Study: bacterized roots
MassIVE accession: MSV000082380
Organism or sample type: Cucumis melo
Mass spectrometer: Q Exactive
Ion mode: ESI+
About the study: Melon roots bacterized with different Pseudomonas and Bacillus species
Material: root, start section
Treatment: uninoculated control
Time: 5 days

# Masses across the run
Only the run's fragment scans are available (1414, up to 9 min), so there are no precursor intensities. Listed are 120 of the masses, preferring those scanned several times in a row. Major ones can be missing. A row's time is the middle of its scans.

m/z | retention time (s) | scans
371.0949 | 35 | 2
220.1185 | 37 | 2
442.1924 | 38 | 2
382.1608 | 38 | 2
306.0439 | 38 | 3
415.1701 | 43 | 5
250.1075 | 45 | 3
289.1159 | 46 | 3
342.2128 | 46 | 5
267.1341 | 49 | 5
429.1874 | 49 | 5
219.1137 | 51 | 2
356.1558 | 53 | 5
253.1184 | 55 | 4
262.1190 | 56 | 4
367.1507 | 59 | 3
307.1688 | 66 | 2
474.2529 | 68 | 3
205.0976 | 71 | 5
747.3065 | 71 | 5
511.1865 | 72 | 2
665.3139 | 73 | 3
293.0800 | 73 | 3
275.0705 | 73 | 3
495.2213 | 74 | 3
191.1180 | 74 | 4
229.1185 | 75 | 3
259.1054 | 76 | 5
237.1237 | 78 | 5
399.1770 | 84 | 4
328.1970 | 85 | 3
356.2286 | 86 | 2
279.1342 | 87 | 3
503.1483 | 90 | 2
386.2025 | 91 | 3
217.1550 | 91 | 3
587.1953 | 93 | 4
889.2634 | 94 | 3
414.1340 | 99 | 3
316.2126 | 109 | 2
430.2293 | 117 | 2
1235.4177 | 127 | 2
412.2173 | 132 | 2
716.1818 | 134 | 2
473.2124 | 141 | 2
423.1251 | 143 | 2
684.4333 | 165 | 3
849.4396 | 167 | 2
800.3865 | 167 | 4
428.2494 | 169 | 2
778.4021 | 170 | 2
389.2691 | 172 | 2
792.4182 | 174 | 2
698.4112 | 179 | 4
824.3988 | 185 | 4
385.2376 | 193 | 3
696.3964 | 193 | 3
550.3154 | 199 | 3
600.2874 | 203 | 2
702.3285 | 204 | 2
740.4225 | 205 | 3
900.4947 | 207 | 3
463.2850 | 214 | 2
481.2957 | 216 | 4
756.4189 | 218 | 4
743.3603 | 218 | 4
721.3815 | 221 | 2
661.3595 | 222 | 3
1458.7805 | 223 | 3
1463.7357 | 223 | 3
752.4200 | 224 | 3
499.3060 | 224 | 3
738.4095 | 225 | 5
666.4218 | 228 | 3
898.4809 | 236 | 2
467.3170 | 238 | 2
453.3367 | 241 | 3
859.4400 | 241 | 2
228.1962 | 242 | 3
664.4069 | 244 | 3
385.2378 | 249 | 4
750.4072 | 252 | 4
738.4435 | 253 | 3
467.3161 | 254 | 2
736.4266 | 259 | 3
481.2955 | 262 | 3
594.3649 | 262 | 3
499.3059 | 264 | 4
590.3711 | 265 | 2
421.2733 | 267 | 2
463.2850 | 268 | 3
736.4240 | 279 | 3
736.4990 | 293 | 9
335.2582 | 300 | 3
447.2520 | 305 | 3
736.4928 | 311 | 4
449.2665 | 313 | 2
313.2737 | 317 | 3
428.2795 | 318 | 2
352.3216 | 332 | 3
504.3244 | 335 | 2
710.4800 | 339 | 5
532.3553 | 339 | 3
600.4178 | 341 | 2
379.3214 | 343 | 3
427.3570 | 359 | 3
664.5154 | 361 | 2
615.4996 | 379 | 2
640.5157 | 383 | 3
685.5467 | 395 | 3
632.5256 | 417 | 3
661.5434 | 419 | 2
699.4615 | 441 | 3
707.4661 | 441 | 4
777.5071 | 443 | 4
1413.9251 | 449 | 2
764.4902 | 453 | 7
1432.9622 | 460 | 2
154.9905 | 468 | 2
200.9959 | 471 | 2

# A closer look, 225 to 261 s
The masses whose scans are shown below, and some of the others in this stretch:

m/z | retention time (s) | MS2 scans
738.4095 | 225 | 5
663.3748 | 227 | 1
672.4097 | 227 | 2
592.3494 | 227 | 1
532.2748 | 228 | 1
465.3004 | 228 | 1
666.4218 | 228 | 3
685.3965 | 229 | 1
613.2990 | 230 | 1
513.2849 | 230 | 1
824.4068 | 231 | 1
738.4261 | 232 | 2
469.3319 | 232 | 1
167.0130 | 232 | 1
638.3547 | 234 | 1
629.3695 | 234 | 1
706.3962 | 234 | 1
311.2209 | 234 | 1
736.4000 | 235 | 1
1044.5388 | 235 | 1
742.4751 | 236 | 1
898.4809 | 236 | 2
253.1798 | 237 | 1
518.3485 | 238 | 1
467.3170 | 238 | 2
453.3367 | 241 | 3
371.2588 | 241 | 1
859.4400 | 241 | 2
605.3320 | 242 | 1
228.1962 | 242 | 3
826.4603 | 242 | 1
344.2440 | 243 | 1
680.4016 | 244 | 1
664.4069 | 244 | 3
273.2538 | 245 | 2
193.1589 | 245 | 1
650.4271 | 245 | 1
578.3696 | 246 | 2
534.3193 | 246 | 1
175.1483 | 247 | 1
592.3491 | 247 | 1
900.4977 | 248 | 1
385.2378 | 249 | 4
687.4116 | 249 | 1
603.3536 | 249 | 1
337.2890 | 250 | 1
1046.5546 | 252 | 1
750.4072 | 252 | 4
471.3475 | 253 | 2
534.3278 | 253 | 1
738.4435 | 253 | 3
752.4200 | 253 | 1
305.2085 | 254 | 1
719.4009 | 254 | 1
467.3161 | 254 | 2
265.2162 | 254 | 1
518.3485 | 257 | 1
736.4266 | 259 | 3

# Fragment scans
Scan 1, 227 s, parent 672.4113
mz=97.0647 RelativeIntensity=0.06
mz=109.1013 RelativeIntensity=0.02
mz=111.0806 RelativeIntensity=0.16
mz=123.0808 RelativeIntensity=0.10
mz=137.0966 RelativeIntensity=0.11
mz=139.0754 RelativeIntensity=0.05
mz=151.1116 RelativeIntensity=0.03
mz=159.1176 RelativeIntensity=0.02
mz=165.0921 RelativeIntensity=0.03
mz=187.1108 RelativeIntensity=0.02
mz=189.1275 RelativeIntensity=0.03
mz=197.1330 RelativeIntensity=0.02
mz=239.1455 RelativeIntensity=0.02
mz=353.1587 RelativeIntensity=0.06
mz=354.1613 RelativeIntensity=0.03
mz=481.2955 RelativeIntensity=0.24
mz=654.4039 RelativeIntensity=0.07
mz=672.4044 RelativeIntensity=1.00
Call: Small ions: 151.1116 C10H15O+, 137.0966 C9H13O+, 123.0808 C8H11O+, 111.0806 C7H11O+, 97.0647 C6H9O+. No confident formula. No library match.

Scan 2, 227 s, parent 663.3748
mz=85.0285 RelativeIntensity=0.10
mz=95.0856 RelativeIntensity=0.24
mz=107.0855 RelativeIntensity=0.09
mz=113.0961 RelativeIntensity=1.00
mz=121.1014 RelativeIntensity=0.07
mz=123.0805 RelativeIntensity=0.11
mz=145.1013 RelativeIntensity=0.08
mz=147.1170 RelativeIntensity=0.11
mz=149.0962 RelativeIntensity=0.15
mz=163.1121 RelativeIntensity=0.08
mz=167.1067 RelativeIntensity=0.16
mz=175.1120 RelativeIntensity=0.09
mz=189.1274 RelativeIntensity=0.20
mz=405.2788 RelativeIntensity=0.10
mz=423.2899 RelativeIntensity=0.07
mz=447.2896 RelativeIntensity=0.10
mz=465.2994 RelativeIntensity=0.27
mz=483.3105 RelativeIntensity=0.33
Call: Fragment formulas: 483.3105 C30H43O5+, 465.2994 C30H41O4+, 113.0961 C7H13O+, 95.0856 C7H11+. The ion is C36H55O11+. (p = 0.99)

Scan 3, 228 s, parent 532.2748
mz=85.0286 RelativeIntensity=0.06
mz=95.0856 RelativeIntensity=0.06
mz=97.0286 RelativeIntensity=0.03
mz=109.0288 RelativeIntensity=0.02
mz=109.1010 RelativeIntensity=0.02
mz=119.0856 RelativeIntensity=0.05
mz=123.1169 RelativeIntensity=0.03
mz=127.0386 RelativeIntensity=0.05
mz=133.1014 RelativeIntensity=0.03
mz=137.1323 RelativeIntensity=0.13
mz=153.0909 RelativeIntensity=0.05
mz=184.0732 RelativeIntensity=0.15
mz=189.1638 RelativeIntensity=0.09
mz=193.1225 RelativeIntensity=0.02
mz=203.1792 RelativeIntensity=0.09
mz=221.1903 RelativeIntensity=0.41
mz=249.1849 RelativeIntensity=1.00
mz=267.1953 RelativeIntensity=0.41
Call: Small ions: 137.1323 C10H17+, 95.0856 C7H11+, 85.0286 C4H5O2+. Ranked ion formulas (unconfirmed): C25H42NO11+ 0.52. The first would be C25H38O11 as [M+NH4]+. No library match.

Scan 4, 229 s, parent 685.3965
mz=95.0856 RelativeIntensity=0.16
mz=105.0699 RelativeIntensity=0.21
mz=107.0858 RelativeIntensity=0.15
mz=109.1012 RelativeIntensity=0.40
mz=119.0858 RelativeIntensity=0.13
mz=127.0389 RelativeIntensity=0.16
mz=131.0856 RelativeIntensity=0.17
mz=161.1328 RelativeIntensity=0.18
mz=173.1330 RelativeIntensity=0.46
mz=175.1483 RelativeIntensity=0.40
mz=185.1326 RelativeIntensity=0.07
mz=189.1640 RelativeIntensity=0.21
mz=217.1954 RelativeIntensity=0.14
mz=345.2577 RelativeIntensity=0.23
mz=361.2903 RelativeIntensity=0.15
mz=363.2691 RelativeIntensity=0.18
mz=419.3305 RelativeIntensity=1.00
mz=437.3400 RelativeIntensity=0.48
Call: Mass differences fit C12H20O10 to 361.2903. Ranked ion formulas (unconfirmed): C39H57O10+ 0.62. The first would be C39H56O10 as [M+H]+. If C39H57O10+: assigned ions: 437.3400 C30H45O2+, 419.3305 C30H43O+, 175.1483 C13H19+, 173.1330 C13H17+. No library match.

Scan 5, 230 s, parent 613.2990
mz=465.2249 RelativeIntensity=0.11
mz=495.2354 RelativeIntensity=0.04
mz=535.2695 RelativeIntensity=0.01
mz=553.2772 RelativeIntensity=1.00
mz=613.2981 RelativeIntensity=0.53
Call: Fragments: 553.2772 C30H42NaO8+, 465.2249 C26H34NaO6+. The ion is C32H46NaO10+. (p = 0.97)

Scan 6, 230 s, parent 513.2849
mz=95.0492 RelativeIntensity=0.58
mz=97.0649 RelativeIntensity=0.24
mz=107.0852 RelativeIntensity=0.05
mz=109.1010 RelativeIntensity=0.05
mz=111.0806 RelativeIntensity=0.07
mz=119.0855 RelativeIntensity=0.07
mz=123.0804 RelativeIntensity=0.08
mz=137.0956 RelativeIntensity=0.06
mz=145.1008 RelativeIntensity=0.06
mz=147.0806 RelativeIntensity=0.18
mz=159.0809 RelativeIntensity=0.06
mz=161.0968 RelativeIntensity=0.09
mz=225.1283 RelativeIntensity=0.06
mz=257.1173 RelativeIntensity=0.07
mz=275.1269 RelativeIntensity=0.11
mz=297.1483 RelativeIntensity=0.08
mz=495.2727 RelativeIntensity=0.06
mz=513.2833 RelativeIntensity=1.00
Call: Peaks explained: 147.0806 C10H11O+, 97.0649 C6H9O+, 95.0492 C6H7O+. The ion is C30H41O7+. May be an in-source fragment. (p = 1.00)

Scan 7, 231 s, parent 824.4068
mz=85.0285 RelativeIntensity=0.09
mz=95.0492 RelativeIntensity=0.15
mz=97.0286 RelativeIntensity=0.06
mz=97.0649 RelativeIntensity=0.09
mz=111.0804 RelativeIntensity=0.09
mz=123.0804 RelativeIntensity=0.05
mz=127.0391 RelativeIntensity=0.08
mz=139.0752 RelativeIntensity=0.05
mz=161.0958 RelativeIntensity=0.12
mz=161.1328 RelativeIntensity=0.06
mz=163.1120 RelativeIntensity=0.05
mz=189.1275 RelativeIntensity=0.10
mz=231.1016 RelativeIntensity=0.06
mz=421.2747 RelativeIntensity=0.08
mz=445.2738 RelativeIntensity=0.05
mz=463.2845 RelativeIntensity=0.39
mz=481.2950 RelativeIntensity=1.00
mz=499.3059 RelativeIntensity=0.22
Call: Fragment formulas: 499.3059 C30H43O6+, 481.2950 C30H41O5+, 463.2845 C30H39O4+. C41H62NO16+; most likely C41H58O16 as [M+NH4]+. No structure assigned. (p = 0.98).
Structure candidates for C41H58O16 [M+NH4]+, most likely first:
  CC(=O)OC(C)(C)C=CC(=O)C(C)(O)C1C(O)CC2(C)C3CC=C4C(CC(OC5OC(COC(=O)CC(=O)O)C(O)C(O)C5O)C(=O)C4(C)C)C3(C)C(=O)CC12C (in silico), p=0.21
  none of these, p=0.79

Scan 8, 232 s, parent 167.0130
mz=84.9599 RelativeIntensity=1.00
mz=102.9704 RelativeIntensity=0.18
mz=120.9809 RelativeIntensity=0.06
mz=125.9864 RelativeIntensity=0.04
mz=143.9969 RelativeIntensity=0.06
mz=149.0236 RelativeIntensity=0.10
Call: Likely inorganic or metal-containing ion. (p = 0.80)

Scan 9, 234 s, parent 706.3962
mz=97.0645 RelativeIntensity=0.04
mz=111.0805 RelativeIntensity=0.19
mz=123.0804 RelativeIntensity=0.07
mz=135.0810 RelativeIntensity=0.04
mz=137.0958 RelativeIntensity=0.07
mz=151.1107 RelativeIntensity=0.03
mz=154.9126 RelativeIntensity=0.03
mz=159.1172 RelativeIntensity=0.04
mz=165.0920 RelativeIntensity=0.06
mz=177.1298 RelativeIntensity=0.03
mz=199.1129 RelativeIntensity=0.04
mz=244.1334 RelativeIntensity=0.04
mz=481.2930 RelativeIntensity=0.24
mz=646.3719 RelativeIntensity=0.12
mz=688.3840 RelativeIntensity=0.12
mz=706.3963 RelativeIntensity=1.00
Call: Mass differences fit H2O to 688.3840. Assigned product ions: 688.3840 C41H54NO8+, 111.0805 C7H11O+. Best ion formula, uncertain: C41H56NO9+. (p = 0.70).
Structure candidates for C41H55NO9 [M+H]+, most likely first:
  CC(=O)OC(C)(C)C=CC(=O)C(C)(O)C1C(O)CC2(C)C3CC=C4C(CC(OC(=O)C(N)Cc5ccccc5)C(=O)C4(C)C)C3(C)C(=O)CC12C (in silico), p=0.16
  none of these, p=0.84

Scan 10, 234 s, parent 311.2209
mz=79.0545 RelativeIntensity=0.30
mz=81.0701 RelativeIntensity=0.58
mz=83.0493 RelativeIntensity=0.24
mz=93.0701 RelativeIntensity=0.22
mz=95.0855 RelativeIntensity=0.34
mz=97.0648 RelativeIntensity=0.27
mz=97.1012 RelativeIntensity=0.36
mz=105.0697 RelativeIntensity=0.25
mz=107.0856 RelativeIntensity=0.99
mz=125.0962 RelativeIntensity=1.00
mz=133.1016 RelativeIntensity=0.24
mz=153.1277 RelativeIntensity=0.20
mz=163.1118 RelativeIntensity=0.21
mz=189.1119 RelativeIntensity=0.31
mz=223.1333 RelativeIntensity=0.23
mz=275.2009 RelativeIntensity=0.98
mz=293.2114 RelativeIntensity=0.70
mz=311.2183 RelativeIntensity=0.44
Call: Assigned ions: 293.2114 C18H29O3+, 275.2009 C18H27O2+, 125.0962 C8H13O+, 107.0856 C8H11+, 97.1012 C7H13+, 81.0701 C6H9+. The ion is C18H31O4+. (p = 1.00)

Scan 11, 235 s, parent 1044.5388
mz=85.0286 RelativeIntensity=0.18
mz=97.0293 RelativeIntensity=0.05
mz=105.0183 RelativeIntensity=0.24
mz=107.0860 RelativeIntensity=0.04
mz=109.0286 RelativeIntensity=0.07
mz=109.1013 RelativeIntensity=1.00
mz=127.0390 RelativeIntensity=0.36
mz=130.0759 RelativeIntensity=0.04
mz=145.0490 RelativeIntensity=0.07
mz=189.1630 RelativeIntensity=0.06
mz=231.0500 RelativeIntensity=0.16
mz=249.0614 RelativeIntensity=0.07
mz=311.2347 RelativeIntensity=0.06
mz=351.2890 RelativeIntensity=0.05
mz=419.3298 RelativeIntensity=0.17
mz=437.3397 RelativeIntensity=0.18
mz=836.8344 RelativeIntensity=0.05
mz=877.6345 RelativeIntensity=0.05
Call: Assigned product ions: 127.0390 C6H7O3+, 109.1013 C8H13+, 105.0183 C3H5O4+. C51H82NO21+; most likely C51H78O21 as [M+NH4]+. No structure assigned. (p = 0.97)

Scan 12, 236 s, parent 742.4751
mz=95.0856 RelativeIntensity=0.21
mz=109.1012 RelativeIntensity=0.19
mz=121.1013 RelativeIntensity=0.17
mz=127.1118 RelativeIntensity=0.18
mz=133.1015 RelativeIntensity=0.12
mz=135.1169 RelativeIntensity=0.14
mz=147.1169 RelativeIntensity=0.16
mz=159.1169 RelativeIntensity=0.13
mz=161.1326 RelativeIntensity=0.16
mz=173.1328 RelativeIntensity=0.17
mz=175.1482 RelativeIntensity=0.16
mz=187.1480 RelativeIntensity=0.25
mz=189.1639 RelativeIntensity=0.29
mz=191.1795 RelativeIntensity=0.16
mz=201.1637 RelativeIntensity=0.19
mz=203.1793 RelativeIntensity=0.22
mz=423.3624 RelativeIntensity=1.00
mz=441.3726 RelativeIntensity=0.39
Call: Fragments: 441.3726 C30H49O2+, 423.3624 C30H47O+, 203.1793 C15H23+, 189.1639 C14H21+, 187.1480 C14H19+, 95.0856 C7H11+. C39H68NO12+; most likely C39H64O12 as [M+NH4]+. No structure assigned. (p = 0.95)

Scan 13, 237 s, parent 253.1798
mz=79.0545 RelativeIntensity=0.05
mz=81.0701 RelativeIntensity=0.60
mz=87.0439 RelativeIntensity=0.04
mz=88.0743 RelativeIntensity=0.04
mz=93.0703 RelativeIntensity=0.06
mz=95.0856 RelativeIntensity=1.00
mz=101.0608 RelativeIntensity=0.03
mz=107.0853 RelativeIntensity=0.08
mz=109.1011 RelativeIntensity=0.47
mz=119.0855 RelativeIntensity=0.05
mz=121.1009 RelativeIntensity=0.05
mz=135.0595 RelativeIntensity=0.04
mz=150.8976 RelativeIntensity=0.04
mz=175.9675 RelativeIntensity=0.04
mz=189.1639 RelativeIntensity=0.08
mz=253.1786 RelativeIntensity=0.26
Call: Fragment formulas: 189.1639 C14H21+, 109.1011 C8H13+, 95.0856 C7H11+, 81.0701 C6H9+. C15H25O3+; most likely C15H24O3 as [M+H]+. No structure assigned. (p = 0.72)

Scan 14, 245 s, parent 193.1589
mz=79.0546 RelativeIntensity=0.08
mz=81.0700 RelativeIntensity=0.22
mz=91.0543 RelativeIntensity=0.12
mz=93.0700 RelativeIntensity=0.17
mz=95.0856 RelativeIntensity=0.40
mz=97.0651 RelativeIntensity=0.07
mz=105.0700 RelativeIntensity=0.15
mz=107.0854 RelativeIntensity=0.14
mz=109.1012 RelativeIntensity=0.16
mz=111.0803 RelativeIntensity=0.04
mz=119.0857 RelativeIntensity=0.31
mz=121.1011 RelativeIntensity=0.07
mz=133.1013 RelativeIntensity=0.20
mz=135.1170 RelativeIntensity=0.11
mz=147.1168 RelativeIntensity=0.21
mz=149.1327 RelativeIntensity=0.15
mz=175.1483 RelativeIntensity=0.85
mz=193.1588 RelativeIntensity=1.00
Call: Fragment formulas: 175.1483 C13H19+, 147.1168 C11H15+, 133.1013 C10H13+, 119.0857 C9H11+, 95.0856 C7H11+, 81.0700 C6H9+. The ion is C13H21O+. May be an in-source fragment. (p = 1.00)

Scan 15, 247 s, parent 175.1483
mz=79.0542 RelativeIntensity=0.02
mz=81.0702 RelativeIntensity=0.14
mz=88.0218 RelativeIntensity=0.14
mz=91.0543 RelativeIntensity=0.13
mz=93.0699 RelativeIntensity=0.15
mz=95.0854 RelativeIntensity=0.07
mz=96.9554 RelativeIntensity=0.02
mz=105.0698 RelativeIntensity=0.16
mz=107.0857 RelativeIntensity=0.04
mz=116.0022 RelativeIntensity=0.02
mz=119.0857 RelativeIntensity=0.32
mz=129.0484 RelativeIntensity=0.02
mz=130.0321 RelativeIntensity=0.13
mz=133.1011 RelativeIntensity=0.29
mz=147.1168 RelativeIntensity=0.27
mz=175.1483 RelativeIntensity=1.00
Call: Assigned ions: 147.1168 C11H15+, 133.1011 C10H13+, 119.0857 C9H11+, 105.0698 C8H9+. The ion is C13H19+. May be an in-source fragment. (p = 1.00)

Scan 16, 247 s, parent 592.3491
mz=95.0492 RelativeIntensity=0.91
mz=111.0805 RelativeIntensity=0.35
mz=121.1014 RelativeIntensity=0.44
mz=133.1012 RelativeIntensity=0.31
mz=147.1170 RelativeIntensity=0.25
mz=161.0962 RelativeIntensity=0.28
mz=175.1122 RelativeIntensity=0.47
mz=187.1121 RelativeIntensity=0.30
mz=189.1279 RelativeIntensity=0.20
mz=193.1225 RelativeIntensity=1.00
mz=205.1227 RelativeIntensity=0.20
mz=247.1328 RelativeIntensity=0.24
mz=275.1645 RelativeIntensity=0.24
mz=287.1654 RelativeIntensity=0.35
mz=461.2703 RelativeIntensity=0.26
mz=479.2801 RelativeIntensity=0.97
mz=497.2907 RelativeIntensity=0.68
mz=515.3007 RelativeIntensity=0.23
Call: Assigned product ions: 479.2801 C30H39O5+, 193.1225 C12H17O2+. C32H50NO9+; most likely C32H46O9 as [M+NH4]+. No structure assigned. (p = 0.99).
Structure candidates for C32H46O9 [M+NH4]+, most likely first:
  Cucurbitacin A, CC(=O)OC(C)(C)C=CC(=O)C(C)(O)C1C(O)CC2(C)C3CC=C4C(CC(O)C(=O)C4(C)C)C3(CO)C(=O)CC12C, p=0.38
  CC(=O)OC(C)(C)C=CC(=O)C(C)(O)C1C(O)CC2(C)C3C(O)C=C4C(CC(=O)C(O)C4(C)C)C3(C)C(=O)CC12C, p=0.17
  CC(=O)OC(C)(C)C(O)CC(=O)C(C)(O)C1C(O)CC2(C)C3CC=C4C(C=C(O)C(=O)C4(C)C)C3(C)C(=O)CC12C, p=0.05
  none of these, p=0.40

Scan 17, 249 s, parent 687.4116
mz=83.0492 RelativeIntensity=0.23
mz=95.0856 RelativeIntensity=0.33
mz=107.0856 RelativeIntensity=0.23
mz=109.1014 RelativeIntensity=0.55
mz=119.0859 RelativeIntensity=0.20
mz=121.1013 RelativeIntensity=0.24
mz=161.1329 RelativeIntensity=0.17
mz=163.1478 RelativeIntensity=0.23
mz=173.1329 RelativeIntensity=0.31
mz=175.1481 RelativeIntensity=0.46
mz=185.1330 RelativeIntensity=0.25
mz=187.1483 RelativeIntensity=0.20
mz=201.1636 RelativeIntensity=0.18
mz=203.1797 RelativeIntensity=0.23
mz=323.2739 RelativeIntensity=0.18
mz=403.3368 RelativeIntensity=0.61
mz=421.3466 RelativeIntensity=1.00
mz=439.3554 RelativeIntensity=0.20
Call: Peaks explained: 421.3466 C30H45O+, 403.3368 C30H43+, 109.1014 C8H13+. The ion is C39H59O10+. (p = 0.94)

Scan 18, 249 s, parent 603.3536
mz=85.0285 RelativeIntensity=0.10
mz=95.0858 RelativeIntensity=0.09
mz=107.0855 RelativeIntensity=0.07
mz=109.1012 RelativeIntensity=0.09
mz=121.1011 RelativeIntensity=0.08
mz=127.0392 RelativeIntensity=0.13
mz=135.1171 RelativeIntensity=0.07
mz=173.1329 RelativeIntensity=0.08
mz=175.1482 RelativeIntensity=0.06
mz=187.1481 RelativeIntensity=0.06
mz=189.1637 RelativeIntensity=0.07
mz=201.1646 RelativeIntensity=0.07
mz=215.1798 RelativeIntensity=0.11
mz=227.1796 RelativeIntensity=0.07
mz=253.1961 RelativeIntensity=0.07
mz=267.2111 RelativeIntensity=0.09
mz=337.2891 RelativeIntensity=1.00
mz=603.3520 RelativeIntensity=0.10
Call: Assigned product ions: 337.2891 C25H37+, 267.2111 C20H27+, 215.1798 C16H23+, 127.0392 C6H7O3+, 95.0858 C7H11+, 85.0285 C4H5O2+. Level 4: C34H50O9 | [M+H]+.

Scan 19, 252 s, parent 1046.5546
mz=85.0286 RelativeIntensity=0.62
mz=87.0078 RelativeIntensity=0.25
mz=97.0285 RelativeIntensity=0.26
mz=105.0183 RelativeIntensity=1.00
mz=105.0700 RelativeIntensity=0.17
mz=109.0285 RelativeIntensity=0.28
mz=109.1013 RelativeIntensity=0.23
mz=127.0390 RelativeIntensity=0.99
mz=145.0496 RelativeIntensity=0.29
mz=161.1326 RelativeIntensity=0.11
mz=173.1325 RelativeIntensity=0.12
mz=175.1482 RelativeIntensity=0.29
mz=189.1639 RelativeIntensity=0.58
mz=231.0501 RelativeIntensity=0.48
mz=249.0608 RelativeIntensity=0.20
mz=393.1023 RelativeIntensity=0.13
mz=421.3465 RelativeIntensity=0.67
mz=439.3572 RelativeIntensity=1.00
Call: Assigned ions: 439.3572 C30H47O2+, 421.3465 C30H45O+, 127.0390 C6H7O3+, 105.0183 C3H5O4+. C51H84NO21+; most likely C51H80O21 as [M+NH4]+. No structure assigned. (p = 0.99)

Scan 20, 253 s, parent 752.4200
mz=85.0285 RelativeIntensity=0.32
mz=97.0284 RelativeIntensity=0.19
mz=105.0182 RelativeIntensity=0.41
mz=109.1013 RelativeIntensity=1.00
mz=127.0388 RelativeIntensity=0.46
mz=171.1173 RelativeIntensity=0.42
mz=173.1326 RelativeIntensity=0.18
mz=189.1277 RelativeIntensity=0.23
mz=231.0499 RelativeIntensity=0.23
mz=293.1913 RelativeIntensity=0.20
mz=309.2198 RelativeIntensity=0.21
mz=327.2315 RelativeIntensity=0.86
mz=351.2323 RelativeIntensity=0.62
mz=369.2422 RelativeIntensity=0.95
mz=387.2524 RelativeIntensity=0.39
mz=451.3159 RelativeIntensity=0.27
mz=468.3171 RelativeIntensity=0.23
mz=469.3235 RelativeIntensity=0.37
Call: Assigned product ions: 369.2422 C24H33O3+, 327.2315 C22H31O2+, 109.1013 C8H13+. The ion is C39H62NO13+. (p = 0.96)

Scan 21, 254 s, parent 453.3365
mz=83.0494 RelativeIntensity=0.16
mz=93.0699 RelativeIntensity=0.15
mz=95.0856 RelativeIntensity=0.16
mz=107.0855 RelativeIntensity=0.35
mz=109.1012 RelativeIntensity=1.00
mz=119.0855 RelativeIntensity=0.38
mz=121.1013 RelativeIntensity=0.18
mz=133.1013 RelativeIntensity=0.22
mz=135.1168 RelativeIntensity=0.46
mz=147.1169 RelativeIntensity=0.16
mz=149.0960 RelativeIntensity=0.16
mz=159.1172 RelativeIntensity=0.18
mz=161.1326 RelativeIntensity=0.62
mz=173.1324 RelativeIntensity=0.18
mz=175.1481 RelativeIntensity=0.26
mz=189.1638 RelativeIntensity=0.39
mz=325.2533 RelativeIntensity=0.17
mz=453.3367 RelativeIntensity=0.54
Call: Fragments: 161.1326 C12H17+, 109.1012 C8H13+. The ion is C30H45O3+. (p = 1.00)

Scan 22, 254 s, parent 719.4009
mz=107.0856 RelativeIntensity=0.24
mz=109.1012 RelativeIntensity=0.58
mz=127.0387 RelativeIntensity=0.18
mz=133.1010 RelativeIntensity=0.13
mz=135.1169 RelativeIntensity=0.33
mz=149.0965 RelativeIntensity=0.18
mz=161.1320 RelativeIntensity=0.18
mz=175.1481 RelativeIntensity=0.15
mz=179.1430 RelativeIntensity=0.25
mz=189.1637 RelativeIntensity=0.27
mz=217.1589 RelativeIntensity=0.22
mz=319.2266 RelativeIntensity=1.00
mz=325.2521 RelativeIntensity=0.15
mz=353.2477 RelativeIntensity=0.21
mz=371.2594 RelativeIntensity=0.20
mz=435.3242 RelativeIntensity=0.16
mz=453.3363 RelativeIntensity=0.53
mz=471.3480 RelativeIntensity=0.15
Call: Best ion formula, uncertain: C39H59O12+. This ion alone may not settle the call. (p = 0.89)

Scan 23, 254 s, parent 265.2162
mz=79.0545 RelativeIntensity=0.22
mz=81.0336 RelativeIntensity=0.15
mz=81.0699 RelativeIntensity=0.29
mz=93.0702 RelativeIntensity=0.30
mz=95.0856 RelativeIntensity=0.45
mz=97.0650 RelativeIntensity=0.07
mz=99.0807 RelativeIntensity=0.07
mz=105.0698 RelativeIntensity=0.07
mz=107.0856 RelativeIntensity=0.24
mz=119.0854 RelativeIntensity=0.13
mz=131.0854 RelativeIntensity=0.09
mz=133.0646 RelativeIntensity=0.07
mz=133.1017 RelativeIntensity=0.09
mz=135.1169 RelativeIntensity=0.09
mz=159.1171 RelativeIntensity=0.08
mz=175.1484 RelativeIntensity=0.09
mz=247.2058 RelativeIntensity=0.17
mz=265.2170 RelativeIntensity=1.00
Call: Assigned product ions: 247.2058 C17H27O+, 107.0856 C8H11+, 95.0856 C7H11+, 93.0702 C7H9+, 81.0699 C6H9+, 79.0545 C6H7+. The ion is C17H29O2+. (p = 1.00)

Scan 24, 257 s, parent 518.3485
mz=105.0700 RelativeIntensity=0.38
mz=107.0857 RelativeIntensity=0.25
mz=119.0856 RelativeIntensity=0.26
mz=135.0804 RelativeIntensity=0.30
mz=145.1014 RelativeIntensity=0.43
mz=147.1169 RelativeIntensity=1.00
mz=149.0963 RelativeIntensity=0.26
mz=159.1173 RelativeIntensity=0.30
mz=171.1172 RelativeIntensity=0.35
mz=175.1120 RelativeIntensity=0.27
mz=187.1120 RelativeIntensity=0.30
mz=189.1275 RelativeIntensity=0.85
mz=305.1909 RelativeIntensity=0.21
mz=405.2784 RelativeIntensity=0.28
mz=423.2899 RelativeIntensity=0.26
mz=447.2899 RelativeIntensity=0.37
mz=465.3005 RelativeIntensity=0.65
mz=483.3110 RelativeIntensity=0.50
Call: Fragments: 465.3005 C30H41O4+, 189.1275 C13H17O+, 147.1169 C11H15+. The ion is C30H48NO6+. (p = 0.99)

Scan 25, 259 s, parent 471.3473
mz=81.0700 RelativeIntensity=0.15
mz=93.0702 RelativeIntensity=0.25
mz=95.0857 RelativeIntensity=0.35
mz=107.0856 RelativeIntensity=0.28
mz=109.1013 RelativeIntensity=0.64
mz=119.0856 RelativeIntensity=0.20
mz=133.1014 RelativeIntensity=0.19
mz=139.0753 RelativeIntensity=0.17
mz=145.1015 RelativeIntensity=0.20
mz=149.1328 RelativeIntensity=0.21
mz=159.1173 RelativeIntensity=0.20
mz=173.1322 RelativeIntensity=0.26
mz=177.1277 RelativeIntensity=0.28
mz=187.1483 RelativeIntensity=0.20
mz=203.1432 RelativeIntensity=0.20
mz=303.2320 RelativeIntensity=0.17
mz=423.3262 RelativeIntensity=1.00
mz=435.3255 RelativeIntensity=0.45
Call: Peaks explained: 435.3255 C30H43O2+, 423.3262 C29H43O2+, 109.1013 C8H13+, 95.0857 C7H11+. The ion is C30H47O4+. (p = 1.00)

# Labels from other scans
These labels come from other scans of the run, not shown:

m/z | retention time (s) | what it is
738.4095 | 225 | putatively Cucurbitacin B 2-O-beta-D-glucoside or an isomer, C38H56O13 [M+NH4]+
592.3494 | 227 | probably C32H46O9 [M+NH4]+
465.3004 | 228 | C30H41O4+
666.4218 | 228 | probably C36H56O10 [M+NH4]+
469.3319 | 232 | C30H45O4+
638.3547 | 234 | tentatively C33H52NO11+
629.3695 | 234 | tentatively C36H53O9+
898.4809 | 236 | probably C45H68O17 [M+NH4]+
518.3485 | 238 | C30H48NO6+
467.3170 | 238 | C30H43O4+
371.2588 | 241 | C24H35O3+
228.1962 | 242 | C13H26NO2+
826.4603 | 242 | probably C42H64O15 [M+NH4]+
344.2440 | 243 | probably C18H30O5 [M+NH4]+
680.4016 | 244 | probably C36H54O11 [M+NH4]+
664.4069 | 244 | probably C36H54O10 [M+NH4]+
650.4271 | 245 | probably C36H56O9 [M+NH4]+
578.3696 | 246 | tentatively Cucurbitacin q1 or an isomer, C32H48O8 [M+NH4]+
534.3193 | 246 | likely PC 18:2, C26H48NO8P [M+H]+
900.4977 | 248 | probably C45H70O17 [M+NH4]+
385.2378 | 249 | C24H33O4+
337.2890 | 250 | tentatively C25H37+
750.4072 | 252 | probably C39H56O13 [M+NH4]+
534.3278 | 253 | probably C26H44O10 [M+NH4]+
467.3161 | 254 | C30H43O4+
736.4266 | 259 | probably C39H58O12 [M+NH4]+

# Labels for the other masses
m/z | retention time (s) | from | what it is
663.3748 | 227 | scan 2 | C36H55O11+
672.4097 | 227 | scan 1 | unknown
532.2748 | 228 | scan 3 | unknown
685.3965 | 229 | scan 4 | unknown
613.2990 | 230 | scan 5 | C32H46NaO10+
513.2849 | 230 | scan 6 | C30H41O7+
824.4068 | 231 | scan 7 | probably C41H58O16 [M+NH4]+
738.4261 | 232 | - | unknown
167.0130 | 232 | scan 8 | probably an inorganic or metal-containing ion
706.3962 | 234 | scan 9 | tentatively C41H56NO9+
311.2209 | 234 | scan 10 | C18H31O4+
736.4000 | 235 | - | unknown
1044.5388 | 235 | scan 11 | probably C51H78O21 [M+NH4]+
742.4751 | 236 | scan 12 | probably C39H64O12 [M+NH4]+
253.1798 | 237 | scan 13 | probably C15H24O3 [M+H]+
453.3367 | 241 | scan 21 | C30H45O3+
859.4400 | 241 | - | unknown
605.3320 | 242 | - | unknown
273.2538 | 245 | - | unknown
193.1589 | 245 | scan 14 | C13H21O+
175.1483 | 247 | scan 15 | C13H19+
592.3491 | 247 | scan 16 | probably C32H46O9 [M+NH4]+
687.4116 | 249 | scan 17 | C39H59O10+
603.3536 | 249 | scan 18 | probably C34H50O9 [M+H]+
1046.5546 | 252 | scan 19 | probably C51H80O21 [M+NH4]+
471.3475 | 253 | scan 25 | C30H47O4+
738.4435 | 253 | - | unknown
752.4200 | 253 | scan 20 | C39H62NO13+
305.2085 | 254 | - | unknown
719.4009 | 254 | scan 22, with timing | probably [M+H]+ of the molecule that gives 736.4266 (C39H58O12)
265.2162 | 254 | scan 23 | C17H29O2+
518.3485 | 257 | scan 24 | C30H48NO6+

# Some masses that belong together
- At 259 s, 2 masses probably come from one molecule, C39H58O12: 736.4266 [M+NH4]+ and 719.4009 [M+H]+.